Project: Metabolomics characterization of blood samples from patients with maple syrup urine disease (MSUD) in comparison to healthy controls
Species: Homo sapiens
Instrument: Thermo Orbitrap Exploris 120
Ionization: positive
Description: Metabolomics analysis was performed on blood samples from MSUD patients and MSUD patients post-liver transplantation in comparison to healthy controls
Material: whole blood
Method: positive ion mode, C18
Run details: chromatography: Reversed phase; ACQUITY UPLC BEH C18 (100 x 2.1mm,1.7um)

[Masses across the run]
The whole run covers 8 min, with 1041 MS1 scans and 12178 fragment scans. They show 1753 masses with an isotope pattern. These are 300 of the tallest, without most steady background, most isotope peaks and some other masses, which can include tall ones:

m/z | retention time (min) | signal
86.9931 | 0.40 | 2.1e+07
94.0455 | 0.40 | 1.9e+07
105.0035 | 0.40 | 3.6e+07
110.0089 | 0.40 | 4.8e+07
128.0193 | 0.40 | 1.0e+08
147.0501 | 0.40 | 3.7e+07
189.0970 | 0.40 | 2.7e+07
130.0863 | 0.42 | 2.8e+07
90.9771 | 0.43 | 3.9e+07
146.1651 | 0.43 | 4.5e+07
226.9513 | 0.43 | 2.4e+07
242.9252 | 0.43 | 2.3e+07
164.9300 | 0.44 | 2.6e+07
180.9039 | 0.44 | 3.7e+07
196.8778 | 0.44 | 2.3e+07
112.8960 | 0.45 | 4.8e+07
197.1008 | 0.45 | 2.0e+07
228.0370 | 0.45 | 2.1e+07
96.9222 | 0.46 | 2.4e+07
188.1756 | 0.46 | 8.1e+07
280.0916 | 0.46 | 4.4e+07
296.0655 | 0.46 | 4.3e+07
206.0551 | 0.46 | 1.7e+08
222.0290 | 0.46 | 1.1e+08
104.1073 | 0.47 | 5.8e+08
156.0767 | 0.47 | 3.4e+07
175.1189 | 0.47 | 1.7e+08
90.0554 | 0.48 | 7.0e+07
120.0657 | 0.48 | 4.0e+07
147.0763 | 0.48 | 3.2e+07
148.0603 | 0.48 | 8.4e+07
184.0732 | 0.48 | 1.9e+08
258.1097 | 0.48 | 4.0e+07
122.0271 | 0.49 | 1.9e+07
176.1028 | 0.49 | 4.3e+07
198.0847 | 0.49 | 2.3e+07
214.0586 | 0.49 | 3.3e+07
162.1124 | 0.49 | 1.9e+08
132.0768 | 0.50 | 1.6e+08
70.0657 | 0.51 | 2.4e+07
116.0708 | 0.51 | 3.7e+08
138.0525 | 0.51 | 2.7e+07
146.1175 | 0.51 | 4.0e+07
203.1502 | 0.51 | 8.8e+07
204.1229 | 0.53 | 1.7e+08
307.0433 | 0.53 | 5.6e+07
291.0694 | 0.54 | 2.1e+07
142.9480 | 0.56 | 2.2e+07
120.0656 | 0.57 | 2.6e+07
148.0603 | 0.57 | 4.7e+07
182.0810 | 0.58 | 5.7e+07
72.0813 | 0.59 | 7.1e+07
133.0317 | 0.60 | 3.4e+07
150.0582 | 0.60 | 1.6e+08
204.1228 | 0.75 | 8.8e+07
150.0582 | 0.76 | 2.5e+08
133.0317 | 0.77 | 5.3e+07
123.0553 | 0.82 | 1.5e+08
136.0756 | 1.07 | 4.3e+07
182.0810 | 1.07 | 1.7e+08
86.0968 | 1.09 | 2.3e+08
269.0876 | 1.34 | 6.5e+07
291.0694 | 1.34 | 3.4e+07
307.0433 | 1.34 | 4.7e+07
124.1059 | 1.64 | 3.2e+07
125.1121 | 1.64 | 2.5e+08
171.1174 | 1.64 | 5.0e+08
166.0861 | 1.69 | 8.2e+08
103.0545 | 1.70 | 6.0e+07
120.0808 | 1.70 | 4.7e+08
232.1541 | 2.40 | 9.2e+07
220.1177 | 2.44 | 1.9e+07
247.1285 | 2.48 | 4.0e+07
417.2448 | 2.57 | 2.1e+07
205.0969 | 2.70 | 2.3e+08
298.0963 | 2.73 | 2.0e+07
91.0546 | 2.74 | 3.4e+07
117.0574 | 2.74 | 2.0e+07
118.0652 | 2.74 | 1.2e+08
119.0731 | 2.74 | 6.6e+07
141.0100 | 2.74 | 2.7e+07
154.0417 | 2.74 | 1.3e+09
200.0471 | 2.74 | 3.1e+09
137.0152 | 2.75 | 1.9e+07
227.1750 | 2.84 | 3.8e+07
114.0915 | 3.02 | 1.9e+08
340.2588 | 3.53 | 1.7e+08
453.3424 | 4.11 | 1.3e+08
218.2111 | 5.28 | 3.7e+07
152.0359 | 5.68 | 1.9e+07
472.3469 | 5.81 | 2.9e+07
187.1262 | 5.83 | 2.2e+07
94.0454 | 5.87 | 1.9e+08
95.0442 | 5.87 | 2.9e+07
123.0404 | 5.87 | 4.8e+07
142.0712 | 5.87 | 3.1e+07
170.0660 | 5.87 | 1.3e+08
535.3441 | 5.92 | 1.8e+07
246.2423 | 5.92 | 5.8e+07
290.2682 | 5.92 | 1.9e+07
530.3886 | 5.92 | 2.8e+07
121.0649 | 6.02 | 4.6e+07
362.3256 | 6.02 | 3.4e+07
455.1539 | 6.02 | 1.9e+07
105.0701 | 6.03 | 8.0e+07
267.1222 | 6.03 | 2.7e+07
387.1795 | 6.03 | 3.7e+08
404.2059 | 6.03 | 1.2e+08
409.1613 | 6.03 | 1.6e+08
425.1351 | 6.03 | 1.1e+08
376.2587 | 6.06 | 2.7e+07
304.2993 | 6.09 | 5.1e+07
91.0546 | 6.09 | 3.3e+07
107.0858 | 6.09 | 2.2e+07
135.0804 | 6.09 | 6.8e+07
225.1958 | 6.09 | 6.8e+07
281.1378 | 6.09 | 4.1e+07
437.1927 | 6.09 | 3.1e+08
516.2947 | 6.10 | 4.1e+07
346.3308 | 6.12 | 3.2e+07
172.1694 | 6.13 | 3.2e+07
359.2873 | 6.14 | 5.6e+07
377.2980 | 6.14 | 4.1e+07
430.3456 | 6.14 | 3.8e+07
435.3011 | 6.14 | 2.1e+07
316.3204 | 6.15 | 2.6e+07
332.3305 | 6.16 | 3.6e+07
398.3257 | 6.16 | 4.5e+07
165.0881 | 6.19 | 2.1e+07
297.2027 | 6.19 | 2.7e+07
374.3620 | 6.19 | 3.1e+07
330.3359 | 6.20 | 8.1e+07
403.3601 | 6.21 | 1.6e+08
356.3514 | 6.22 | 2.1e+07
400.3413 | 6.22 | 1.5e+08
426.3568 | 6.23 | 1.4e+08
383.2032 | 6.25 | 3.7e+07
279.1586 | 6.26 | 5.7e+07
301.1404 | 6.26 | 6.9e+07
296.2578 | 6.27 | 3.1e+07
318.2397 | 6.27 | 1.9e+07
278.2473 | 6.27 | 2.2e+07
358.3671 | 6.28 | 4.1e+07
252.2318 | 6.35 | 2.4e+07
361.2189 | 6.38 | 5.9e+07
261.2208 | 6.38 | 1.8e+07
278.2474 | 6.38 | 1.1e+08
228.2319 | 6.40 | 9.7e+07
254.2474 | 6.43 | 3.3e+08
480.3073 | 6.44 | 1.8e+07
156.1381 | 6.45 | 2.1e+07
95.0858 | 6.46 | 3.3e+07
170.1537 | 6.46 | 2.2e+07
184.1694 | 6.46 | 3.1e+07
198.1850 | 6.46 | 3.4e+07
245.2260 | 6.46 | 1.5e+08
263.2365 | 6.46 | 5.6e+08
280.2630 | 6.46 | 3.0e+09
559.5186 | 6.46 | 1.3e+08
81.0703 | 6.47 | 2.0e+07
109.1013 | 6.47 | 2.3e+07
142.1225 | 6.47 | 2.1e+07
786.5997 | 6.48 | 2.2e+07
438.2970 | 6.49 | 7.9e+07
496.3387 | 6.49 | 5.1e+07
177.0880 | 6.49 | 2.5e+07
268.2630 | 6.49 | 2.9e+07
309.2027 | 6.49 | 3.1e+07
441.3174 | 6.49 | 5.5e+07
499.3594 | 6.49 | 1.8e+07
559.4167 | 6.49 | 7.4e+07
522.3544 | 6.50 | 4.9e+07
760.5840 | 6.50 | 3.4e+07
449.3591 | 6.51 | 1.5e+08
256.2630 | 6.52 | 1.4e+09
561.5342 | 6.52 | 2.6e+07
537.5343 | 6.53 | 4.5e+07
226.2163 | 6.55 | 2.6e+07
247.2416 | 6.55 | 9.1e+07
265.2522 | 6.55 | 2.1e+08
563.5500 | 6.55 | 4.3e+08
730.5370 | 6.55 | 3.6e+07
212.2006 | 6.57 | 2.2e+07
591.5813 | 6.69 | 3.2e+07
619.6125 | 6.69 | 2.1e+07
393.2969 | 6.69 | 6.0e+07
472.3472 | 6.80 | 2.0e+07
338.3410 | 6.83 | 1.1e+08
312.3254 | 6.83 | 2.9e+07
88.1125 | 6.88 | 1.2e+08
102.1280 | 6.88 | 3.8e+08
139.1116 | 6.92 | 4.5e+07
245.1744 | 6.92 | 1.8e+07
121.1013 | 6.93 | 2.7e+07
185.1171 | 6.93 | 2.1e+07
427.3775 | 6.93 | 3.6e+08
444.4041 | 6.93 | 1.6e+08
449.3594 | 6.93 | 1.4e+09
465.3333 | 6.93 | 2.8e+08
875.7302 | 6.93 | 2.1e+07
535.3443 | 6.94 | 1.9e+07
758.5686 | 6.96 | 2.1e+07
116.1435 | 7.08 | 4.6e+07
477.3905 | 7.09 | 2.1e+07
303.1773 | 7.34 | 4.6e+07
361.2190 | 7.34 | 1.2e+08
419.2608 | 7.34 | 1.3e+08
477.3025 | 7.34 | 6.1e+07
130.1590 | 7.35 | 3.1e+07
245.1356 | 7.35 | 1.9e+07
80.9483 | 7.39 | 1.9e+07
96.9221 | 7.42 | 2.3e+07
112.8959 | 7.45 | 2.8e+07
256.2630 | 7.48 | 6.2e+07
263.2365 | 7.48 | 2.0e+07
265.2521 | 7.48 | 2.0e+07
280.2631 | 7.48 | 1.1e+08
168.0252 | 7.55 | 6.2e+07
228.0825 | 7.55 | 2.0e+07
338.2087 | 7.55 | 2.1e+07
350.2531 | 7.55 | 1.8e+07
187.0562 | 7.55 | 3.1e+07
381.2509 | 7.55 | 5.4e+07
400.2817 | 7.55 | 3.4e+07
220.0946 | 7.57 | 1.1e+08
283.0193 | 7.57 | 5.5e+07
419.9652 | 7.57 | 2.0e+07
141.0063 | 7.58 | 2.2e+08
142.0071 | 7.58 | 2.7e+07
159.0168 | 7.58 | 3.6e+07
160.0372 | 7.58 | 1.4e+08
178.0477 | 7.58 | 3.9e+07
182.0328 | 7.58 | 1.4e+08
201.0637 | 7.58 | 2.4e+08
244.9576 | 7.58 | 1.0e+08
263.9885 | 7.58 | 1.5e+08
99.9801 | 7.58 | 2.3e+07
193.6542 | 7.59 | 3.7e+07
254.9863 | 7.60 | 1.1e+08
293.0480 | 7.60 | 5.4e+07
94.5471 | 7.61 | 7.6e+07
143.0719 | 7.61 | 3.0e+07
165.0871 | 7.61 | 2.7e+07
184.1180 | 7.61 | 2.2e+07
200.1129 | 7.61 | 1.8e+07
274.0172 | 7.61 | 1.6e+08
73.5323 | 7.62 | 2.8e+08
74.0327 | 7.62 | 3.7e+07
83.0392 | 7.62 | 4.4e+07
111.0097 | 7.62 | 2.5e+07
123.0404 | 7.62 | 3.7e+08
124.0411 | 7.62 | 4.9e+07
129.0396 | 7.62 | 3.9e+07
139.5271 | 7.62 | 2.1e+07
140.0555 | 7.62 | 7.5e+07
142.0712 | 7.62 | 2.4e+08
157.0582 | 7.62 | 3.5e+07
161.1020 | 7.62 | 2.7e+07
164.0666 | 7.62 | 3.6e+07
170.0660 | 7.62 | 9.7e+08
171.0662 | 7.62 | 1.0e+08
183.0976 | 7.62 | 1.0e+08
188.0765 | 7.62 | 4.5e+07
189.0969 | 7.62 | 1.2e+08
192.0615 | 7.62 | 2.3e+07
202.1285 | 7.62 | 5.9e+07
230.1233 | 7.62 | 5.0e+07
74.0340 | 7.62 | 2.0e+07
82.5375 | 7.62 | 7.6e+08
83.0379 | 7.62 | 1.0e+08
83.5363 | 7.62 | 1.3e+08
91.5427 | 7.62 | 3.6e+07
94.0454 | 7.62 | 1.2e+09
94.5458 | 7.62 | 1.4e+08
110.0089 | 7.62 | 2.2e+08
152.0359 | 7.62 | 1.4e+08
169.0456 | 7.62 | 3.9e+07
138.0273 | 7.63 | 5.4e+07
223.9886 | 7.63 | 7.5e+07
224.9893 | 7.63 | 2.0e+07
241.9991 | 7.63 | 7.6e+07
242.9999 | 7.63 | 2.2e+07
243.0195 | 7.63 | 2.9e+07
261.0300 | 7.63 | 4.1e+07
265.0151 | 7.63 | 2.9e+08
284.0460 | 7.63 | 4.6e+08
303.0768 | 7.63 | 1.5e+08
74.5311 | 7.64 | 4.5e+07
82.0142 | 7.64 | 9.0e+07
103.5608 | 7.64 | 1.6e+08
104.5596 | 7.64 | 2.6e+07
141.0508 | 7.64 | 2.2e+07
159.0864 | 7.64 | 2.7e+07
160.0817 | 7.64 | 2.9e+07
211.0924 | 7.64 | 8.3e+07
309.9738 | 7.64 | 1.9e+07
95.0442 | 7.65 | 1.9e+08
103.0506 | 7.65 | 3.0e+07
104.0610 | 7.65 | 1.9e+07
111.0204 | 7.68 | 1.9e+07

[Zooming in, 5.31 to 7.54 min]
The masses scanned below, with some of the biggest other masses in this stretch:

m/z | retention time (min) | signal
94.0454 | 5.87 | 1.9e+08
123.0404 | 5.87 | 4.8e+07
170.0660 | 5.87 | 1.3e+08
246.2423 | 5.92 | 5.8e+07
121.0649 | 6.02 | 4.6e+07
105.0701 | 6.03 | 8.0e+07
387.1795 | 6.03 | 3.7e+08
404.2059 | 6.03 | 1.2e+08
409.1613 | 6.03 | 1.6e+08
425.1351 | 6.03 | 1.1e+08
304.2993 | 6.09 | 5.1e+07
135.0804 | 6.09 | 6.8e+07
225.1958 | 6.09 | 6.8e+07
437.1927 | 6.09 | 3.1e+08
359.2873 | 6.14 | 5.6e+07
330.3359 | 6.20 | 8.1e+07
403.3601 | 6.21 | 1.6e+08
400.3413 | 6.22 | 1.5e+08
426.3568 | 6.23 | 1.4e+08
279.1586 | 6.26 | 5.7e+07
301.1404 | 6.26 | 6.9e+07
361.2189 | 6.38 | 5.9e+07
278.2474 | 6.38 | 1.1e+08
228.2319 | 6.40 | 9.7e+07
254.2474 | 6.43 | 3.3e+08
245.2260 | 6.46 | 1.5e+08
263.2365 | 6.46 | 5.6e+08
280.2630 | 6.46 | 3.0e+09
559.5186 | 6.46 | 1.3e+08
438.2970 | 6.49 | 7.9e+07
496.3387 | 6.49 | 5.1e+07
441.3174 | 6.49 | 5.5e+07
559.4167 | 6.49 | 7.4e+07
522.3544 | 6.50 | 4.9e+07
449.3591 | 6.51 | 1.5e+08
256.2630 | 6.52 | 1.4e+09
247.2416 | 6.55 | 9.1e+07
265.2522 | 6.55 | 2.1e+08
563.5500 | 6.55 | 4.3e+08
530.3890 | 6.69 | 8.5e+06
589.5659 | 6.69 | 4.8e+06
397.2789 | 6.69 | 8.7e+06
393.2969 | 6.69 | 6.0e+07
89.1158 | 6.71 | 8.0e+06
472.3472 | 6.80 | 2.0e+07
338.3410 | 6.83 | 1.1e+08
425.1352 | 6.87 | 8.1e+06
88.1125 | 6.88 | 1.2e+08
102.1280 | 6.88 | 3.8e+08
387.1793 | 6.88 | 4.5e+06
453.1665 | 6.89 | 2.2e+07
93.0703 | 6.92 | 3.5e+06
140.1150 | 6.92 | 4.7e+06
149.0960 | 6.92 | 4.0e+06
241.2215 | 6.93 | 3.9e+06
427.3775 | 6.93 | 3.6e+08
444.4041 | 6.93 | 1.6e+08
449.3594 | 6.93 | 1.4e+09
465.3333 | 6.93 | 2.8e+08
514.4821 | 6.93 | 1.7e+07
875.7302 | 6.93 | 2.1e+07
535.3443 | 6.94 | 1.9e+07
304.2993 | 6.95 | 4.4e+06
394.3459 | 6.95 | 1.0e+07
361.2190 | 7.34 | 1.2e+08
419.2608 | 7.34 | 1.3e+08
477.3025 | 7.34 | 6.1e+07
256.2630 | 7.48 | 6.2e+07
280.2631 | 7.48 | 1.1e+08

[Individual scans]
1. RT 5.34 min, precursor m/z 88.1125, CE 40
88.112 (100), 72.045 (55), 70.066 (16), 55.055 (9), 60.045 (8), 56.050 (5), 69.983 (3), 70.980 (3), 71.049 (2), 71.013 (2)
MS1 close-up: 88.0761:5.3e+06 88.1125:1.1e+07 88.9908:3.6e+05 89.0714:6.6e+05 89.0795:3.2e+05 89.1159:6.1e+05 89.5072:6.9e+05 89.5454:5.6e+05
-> Formula: undetermined. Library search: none.

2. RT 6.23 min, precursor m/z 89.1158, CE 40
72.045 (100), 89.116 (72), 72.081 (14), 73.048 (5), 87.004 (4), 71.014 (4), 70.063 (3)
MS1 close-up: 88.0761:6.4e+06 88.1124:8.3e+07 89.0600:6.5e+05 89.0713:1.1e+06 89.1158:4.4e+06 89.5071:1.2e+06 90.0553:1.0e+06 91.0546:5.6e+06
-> Formula: undetermined. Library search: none.

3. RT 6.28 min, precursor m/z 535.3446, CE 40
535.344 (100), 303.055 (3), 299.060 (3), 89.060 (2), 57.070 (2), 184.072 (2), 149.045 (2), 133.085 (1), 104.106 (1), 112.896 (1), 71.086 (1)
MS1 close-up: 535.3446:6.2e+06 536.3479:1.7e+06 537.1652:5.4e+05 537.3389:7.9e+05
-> Reads as siloxane background ion. A better scan would help confirm this.

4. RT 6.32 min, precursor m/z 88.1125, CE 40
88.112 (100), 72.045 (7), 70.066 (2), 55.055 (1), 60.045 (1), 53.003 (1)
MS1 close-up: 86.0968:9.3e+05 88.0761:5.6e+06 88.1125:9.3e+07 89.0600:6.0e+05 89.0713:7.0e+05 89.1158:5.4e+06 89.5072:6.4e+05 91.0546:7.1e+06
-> Formula: undetermined. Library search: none.

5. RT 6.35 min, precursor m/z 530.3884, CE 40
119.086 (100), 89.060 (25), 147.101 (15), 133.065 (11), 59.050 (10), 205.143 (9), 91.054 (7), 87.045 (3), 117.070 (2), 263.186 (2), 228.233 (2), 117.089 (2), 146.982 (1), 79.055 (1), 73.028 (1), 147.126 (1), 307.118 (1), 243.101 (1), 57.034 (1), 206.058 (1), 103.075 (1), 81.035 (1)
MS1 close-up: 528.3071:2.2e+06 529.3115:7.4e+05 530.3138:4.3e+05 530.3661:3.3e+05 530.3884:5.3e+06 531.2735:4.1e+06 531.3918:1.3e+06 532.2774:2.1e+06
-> Tentative composition C25H56NO10+.
Peak assignments: 59.050 C3H7O+; 89.060 C4H9O2+; 91.054 C7H7+; 119.086 C9H11+; 133.065 C9H9O+; 147.101 C7H15O3+; 205.143 C10H21O4+
Structure candidates for C25H52O10 [M+NH4]+, most likely first: CC(CO)OCC(C)OCC(C)OCC(C)OCC(C)OCC(C)OCC(C)OCCOCCO (in silico): 0.09; COCC(O)COC(C)COC(C)COC(C)COC(C)COC(C)COC(C)COC(C)CO: 0.07; other: 0.84

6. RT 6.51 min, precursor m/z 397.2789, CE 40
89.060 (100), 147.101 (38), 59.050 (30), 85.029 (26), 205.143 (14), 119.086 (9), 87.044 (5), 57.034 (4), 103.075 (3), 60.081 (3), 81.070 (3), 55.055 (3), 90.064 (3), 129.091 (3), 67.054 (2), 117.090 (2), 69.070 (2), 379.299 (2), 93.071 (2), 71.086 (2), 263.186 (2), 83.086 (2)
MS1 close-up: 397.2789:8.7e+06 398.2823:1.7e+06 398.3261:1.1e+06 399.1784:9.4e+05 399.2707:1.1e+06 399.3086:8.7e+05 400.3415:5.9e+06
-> Likely formula C19H40O8 ([M+H]+, ion C19H41O8+). Class: Organooxygen compounds.
Peak assignments: 57.034 C3H5O+; 59.050 C3H7O+; 85.029 C4H5O2+; 87.044 C4H7O2+; 89.060 C4H9O2+; 119.086 C9H11+; 147.101 C7H15O3+; 205.143 C10H21O4+
Structure candidates for C19H40O8 [M+H]+, most likely first: CC(CO)OCC(C)OCC(C)OCC(C)OCC(C)OCCOCCO (in silico): 0.07; COCC(O)COC(C)COC(C)COC(C)COC(C)COC(C)CO: 0.06; other: 0.87

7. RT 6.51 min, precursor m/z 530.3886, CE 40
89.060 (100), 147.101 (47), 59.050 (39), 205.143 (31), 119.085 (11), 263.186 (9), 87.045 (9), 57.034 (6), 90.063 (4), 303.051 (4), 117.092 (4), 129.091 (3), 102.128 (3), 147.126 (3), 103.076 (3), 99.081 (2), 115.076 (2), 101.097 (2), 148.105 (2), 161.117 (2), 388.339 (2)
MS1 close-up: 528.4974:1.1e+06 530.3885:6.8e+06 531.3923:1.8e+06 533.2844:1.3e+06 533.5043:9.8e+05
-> Likely formula C25H52O10 ([M+NH4]+, ion C25H56NO10+).
Peak assignments: 57.034 C3H5O+; 59.050 C3H7O+; 87.045 C4H7O2+; 89.060 C4H9O2+; 119.085 C9H11+; 147.101 C7H15O3+; 205.143 C10H21O4+; 263.186 C13H27O5+
Structure candidates for C25H52O10 [M+NH4]+, most likely first: CC(CO)OCC(C)OCC(C)OCC(C)OCC(C)OCC(C)OCC(C)OCCOCCO (in silico): 0.08; COCC(O)COC(C)COC(C)COC(C)COC(C)COC(C)COC(C)COC(C)CO: 0.03; other: 0.89

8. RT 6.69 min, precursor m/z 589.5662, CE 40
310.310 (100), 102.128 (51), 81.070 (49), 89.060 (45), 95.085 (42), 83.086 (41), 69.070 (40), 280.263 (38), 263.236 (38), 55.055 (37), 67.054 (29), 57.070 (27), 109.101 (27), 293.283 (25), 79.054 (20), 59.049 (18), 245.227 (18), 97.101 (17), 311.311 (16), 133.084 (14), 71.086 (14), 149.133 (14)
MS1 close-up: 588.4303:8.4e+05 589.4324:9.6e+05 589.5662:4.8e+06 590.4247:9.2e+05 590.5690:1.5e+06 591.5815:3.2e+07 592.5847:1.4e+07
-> Low-mass fragments fit 149.133 C11H17+, 102.128 C6H16N+, 97.101 C7H13+, 95.085 C7H11+, 89.060 C4H9O2+, 83.086 C6H11+, 81.070 C6H9+, 79.054 C6H7+, 71.086 C5H11+, 69.070 C5H9+, 67.054 C5H7+, 59.049 C3H7O+, 57.070 C4H9+, 55.055 C4H7+. Formula: undetermined. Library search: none.

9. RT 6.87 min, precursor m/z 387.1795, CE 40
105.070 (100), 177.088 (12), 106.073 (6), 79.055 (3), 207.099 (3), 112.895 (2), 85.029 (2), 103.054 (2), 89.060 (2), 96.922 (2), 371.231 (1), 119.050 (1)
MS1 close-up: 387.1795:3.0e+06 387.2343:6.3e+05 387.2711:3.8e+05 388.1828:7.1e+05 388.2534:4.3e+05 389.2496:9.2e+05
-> Tentatively Cc1ccc(C2OC3COC(c4ccc(C)cc4)OC3C(C(O)CO)O2)cc1 (C22H26O6, [M+H]+).
Peak assignments: 105.070 C8H9+
Structure candidates for C22H26O6 [M+H]+, most likely first: Cc1ccc(C2OC3COC(c4ccc(C)cc4)OC3C(C(O)CO)O2)cc1: 0.59; other: 0.41

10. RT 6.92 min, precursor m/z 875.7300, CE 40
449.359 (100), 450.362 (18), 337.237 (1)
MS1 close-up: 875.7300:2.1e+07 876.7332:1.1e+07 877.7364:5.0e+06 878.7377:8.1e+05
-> The ion is C52H100NaO8+. Class: Fatty Acyls.
Peak assignments: 449.359 C26H50NaO4+

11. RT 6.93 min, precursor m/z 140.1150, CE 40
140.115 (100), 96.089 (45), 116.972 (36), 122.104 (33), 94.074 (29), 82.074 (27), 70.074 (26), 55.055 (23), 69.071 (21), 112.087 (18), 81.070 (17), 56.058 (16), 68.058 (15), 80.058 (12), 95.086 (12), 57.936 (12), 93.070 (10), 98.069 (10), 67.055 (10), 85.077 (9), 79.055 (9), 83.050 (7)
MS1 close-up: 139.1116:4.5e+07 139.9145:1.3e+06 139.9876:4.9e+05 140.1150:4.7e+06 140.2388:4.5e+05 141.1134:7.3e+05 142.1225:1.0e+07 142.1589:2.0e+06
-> The ion is C9H15O+. What was isolated is the M+1 isotope of that ion.

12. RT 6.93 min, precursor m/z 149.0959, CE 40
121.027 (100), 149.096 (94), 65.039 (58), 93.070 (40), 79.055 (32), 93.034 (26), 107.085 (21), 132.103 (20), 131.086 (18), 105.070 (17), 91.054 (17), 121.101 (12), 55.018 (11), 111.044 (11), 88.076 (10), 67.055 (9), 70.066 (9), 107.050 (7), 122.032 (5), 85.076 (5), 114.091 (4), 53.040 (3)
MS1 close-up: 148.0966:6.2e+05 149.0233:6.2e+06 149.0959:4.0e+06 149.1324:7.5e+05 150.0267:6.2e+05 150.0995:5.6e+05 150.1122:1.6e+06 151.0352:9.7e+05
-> The ion is C10H13O+. The spectrum may be mixed.
Peak assignments: 55.018 C3H3O+; 65.039 C5H5+; 67.055 C5H7+; 79.055 C6H7+; 91.054 C7H7+; 93.034 C6H5O+; 93.070 C7H9+; 105.070 C8H9+; 107.050 C7H7O+; 107.085 C8H11+; 121.101 C9H13+; 131.086 C10H11+; 149.096 C10H13O+ (precursor)

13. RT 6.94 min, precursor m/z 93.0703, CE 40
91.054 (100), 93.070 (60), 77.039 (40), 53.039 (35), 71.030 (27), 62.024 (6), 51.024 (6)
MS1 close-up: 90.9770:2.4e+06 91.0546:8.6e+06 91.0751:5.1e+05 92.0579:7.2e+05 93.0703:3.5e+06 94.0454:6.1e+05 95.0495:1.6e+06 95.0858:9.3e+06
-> Tentative composition C7H9+.

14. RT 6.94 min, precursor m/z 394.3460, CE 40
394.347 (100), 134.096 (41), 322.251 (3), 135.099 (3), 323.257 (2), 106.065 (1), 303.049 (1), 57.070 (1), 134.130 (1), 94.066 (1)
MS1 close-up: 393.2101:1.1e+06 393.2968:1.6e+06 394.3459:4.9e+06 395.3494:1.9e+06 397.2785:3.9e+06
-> [M+H]+ of C28H43N, probably DODPA, CC(C)(C)CC(C)(C)c1ccc(Nc2ccc(C(C)(C)CC(C)(C)C)cc2)cc1. Class: Benzene and substituted derivatives.
Peak assignments: 134.096 C9H12N+; 394.347 C28H44N+ (precursor)
Structure candidates for C28H43N [M+H]+, most likely first: DODPA, CC(C)(C)CC(C)(C)c1ccc(Nc2ccc(C(C)(C)CC(C)(C)C)cc2)cc1: 0.70; CCCCCC(C)(C)c1ccc(Nc2ccc(C(C)(C)CCCCC)cc2)cc1: 0.12; CCC(C)(C)C(C)(C)c1ccc(Nc2ccc(C(C)(C)C(C)(C)CC)cc2)cc1: 0.04; other: 0.14

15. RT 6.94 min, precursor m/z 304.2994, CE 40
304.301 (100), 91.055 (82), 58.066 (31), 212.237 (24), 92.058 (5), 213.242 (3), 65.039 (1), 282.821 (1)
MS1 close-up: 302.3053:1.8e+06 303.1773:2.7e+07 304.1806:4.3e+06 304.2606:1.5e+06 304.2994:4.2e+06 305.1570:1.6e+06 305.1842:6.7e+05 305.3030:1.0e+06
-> Tentatively Benzododecinium, CCCCCCCCCCCC[N+](C)(C)Cc1ccccc1 or a related isomer (C21H38N, [M]+). Class: Benzene and substituted derivatives. The spectrum may be mixed.
Peak assignments: 58.066 C3H8N+; 91.055 C7H7+; 212.237 C14H30N+; 304.301 C21H38N+ (precursor)

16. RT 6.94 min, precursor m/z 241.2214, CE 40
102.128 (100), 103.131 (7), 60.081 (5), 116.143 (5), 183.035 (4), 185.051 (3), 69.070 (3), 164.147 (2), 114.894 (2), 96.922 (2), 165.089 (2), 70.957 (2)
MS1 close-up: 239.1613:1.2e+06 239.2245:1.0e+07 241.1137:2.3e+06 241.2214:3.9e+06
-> Formula: undetermined. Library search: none.

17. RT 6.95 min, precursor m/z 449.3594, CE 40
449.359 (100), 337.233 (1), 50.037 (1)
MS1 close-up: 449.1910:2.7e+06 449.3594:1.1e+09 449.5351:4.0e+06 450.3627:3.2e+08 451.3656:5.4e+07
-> The ion is C26H50NaO4+. Another ion of the same compound would help confirm this.

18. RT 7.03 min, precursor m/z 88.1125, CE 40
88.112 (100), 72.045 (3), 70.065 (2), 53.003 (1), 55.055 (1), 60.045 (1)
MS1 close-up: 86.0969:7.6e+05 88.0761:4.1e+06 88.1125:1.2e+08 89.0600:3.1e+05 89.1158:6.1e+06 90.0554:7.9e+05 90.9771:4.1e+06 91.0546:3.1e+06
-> Formula: undetermined. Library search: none.

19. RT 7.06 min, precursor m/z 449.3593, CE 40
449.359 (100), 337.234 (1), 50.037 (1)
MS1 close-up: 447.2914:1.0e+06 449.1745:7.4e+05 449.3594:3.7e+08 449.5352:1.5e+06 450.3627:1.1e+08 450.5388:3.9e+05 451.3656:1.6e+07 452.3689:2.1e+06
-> Likely formula C26H50O4 ([M+Na]+, ion C26H50NaO4+).
Peak assignments: 337.234 C18H34NaO4+; 449.359 C26H50NaO4+ (precursor)
Structure candidates for C26H50O4 [M+Na]+, most likely first: bis (2ethylhexyl) sebacate, CCCCC(CC)COC(=O)CCCCCCCCC(=O)OCC(CC)CCCC: 0.16; Dioctyl sebacate, CCCCCCCCOC(=O)CCCCCCCCC(=O)OCCCCCCCC: 0.12; bis(6-methylheptyl) decanedioate, CC(C)CCCCCOC(=O)CCCCCCCCC(=O)OCCCCCC(C)C: 0.07; other: 0.65

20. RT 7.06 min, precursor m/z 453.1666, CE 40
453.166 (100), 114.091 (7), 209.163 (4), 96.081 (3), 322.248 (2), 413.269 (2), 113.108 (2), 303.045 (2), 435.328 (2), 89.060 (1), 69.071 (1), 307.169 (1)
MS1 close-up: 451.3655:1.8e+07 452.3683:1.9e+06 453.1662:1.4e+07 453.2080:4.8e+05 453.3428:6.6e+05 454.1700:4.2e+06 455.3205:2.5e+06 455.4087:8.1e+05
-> Tentative composition C24H30KO6+. Another ion of the same compound would help confirm this.

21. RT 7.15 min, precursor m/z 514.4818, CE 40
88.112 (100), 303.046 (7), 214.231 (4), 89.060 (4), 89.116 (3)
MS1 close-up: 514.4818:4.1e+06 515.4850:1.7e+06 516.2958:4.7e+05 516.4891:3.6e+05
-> Low-mass fragments fit 88.112 C5H14N+. Candidate ion formulas, none certain: C31H64NO4+ 0.75. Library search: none.

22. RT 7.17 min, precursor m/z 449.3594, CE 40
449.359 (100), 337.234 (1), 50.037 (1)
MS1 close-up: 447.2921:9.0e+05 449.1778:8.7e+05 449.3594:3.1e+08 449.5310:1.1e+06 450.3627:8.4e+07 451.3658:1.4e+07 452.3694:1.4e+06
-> Likely formula C26H50O4 ([M+Na]+, ion C26H50NaO4+). Class: Fatty Acyls.
Peak assignments: 337.234 C18H34NaO4+; 449.359 C26H50NaO4+ (precursor)
Structure candidates for C26H50O4 [M+Na]+, most likely first: bis (2ethylhexyl) sebacate, CCCCC(CC)COC(=O)CCCCCCCCC(=O)OCC(CC)CCCC: 0.16; Dioctyl sebacate, CCCCCCCCOC(=O)CCCCCCCCC(=O)OCCCCCCCC: 0.12; bis(6-methylheptyl) decanedioate, CC(C)CCCCCOC(=O)CCCCCCCCC(=O)OCCCCCC(C)C: 0.07; other: 0.65

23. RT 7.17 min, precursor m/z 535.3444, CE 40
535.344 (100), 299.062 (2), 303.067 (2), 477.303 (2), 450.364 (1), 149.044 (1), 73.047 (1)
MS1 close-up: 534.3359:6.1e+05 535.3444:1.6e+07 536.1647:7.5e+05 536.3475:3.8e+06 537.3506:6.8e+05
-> Reads as siloxane background ion.

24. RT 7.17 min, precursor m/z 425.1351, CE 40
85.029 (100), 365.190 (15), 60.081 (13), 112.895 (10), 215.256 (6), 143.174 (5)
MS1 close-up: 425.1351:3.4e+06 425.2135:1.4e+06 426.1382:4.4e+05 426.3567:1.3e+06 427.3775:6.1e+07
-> This mass peaks at the same time as that of scan 9, and together they fit one molecule, C22H26O6, as [M+H]+ there and [M+K]+ here. Without that clue: Low-mass fragments fit 85.029 C4H5O2+, 60.081 C3H10N+. Formula: undetermined. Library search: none.

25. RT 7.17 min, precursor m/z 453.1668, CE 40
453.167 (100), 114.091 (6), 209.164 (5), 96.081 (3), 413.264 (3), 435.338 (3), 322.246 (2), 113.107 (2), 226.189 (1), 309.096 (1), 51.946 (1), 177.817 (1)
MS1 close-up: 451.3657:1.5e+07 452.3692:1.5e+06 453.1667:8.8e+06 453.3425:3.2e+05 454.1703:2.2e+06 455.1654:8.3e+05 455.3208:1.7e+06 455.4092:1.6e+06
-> Tentative composition C24H30KO6+. Another ion of the same compound would help confirm this.

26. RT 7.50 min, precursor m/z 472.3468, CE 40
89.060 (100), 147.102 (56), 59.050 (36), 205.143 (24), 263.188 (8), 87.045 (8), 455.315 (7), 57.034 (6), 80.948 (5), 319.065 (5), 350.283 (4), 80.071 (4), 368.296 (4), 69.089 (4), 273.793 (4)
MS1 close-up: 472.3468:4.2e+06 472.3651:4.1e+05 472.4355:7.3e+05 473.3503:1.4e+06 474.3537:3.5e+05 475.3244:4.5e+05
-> Likely formula C22H46O9 ([M+NH4]+, ion C22H50NO9+). Class: Organooxygen compounds.
Peak assignments: 57.034 C3H5O+; 59.050 C3H7O+; 87.045 C4H7O2+; 89.060 C4H9O2+; 147.102 C7H15O3+; 205.143 C10H21O4+

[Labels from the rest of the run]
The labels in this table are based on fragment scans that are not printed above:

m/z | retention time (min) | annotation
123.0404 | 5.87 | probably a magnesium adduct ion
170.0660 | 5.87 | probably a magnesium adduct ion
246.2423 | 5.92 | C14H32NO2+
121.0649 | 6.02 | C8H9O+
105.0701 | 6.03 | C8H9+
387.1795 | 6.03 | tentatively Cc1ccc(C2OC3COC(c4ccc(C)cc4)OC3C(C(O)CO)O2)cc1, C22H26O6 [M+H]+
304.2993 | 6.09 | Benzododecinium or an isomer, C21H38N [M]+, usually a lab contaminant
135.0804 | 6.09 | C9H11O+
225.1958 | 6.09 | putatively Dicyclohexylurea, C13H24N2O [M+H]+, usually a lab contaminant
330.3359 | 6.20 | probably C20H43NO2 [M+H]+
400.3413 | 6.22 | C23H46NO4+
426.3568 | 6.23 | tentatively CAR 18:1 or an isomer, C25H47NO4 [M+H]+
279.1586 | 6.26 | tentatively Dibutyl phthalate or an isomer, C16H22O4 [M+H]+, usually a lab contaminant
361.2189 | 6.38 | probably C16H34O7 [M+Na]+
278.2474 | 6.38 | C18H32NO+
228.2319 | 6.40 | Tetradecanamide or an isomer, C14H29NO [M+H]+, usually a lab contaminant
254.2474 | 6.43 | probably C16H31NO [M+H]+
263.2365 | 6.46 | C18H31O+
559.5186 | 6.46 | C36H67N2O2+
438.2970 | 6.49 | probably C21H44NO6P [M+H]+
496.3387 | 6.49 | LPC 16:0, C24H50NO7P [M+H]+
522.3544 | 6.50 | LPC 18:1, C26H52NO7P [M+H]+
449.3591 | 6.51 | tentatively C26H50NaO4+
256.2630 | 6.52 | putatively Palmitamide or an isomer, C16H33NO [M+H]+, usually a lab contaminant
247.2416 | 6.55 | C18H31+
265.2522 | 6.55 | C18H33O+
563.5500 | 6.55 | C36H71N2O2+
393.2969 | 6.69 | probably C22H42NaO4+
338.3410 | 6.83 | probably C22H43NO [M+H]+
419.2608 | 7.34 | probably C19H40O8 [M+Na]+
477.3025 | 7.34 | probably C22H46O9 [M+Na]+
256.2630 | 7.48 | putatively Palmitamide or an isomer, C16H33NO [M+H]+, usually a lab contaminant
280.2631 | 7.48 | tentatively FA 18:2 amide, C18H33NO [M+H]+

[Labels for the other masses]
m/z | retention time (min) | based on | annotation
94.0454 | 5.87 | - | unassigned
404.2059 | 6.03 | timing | probably [M+NH4]+ of the molecule that gives 387.1795 (C22H26O6)
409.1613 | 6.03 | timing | probably [M+Na]+ of the molecule that gives 387.1795 (C22H26O6)
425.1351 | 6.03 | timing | probably [M+K]+ of the molecule that gives 387.1795 (C22H26O6)
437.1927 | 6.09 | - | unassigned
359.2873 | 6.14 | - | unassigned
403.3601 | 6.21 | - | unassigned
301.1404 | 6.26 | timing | probably [M+Na]+ of the molecule that gives 279.1586 (tentatively Dibutyl phthalate or an isomer), usually a lab contaminant
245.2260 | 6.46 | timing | probably [M+H-H2O]+ of the molecule that gives 263.2365 (C18H30O)
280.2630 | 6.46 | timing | probably [M+NH4]+ of the molecule that gives 263.2365 (C18H30O)
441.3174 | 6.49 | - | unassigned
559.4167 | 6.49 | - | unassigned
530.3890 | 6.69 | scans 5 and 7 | probably C25H52O10 [M+NH4]+
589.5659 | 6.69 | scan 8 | unassigned
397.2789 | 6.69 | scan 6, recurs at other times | probably C19H40O8 [M+H]+ (perhaps background, or a peak's tail)
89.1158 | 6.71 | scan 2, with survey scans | probably an isotope peak of 88.1125
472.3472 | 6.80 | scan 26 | probably C22H46O9 [M+NH4]+
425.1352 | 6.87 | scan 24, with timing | probably [M+K]+ of the molecule that gives 387.1793 (C22H26O6)
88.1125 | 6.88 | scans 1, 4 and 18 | unassigned
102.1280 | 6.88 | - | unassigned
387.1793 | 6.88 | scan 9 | tentatively Cc1ccc(C2OC3COC(c4ccc(C)cc4)OC3C(C(O)CO)O2)cc1, C22H26O6 [M+H]+
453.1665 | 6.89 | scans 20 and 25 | tentatively C24H30KO6+
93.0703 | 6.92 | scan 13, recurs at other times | tentatively C7H9+ (perhaps background, or a peak's tail)
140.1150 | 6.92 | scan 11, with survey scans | probably an isotope peak of 139.1116
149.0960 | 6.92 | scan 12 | C10H13O+ (the spectrum may be mixed)
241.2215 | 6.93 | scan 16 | unassigned
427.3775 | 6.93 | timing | probably [M+H]+ of the molecule that gives 449.3594 (C26H50O4)
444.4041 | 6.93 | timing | probably [M+NH4]+ of the molecule that gives 449.3594 (C26H50O4)
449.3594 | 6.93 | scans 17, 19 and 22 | probably C26H50O4 [M+Na]+
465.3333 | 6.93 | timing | probably [M+K]+ of the molecule that gives 449.3594 (C26H50O4)
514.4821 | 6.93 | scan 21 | unassigned
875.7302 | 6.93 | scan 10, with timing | probably [2M+Na]+ of the molecule that gives 449.3594 (C26H50O4)
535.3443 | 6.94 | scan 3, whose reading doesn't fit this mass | unassigned
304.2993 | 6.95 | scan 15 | tentatively Benzododecinium or an isomer, C21H38N [M]+ (the spectrum may be mixed), usually a lab contaminant
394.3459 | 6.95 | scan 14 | likely DODPA, C28H43N [M+H]+, usually a lab contaminant
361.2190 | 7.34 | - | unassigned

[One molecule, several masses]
- At 6.03 min, 4 masses probably come from one molecule, tentatively Cc1ccc(C2OC3COC(c4ccc(C)cc4)OC3C(C(O)CO)O2)cc1 (C22H26O6): 387.1795 [M+H]+, 409.1613 [M+Na]+, 404.2059 [M+NH4]+ and 425.1351 [M+K]+.
- At 6.26 min, 2 masses probably come from one molecule, tentatively Dibutyl phthalate or an isomer (C16H22O4), usually a lab contaminant: 279.1586 [M+H]+ and 301.1404 [M+Na]+.
- At 6.46 min, 3 masses probably come from one molecule, C18H30O: 263.2365 [M+H]+, 280.2630 [M+NH4]+ and 245.2260 [M+H-H2O]+.
- At 6.88 min, 2 masses probably come from one molecule, tentatively Cc1ccc(C2OC3COC(c4ccc(C)cc4)OC3C(C(O)CO)O2)cc1 (C22H26O6): 387.1793 [M+H]+ and 425.1352 [M+K]+.
- At 6.93 min, 5 masses probably come from one molecule, C26H50O4: 449.3594 [M+Na]+, 427.3775 [M+H]+, 444.4041 [M+NH4]+, 465.3333 [M+K]+ and 875.7302 [2M+Na]+.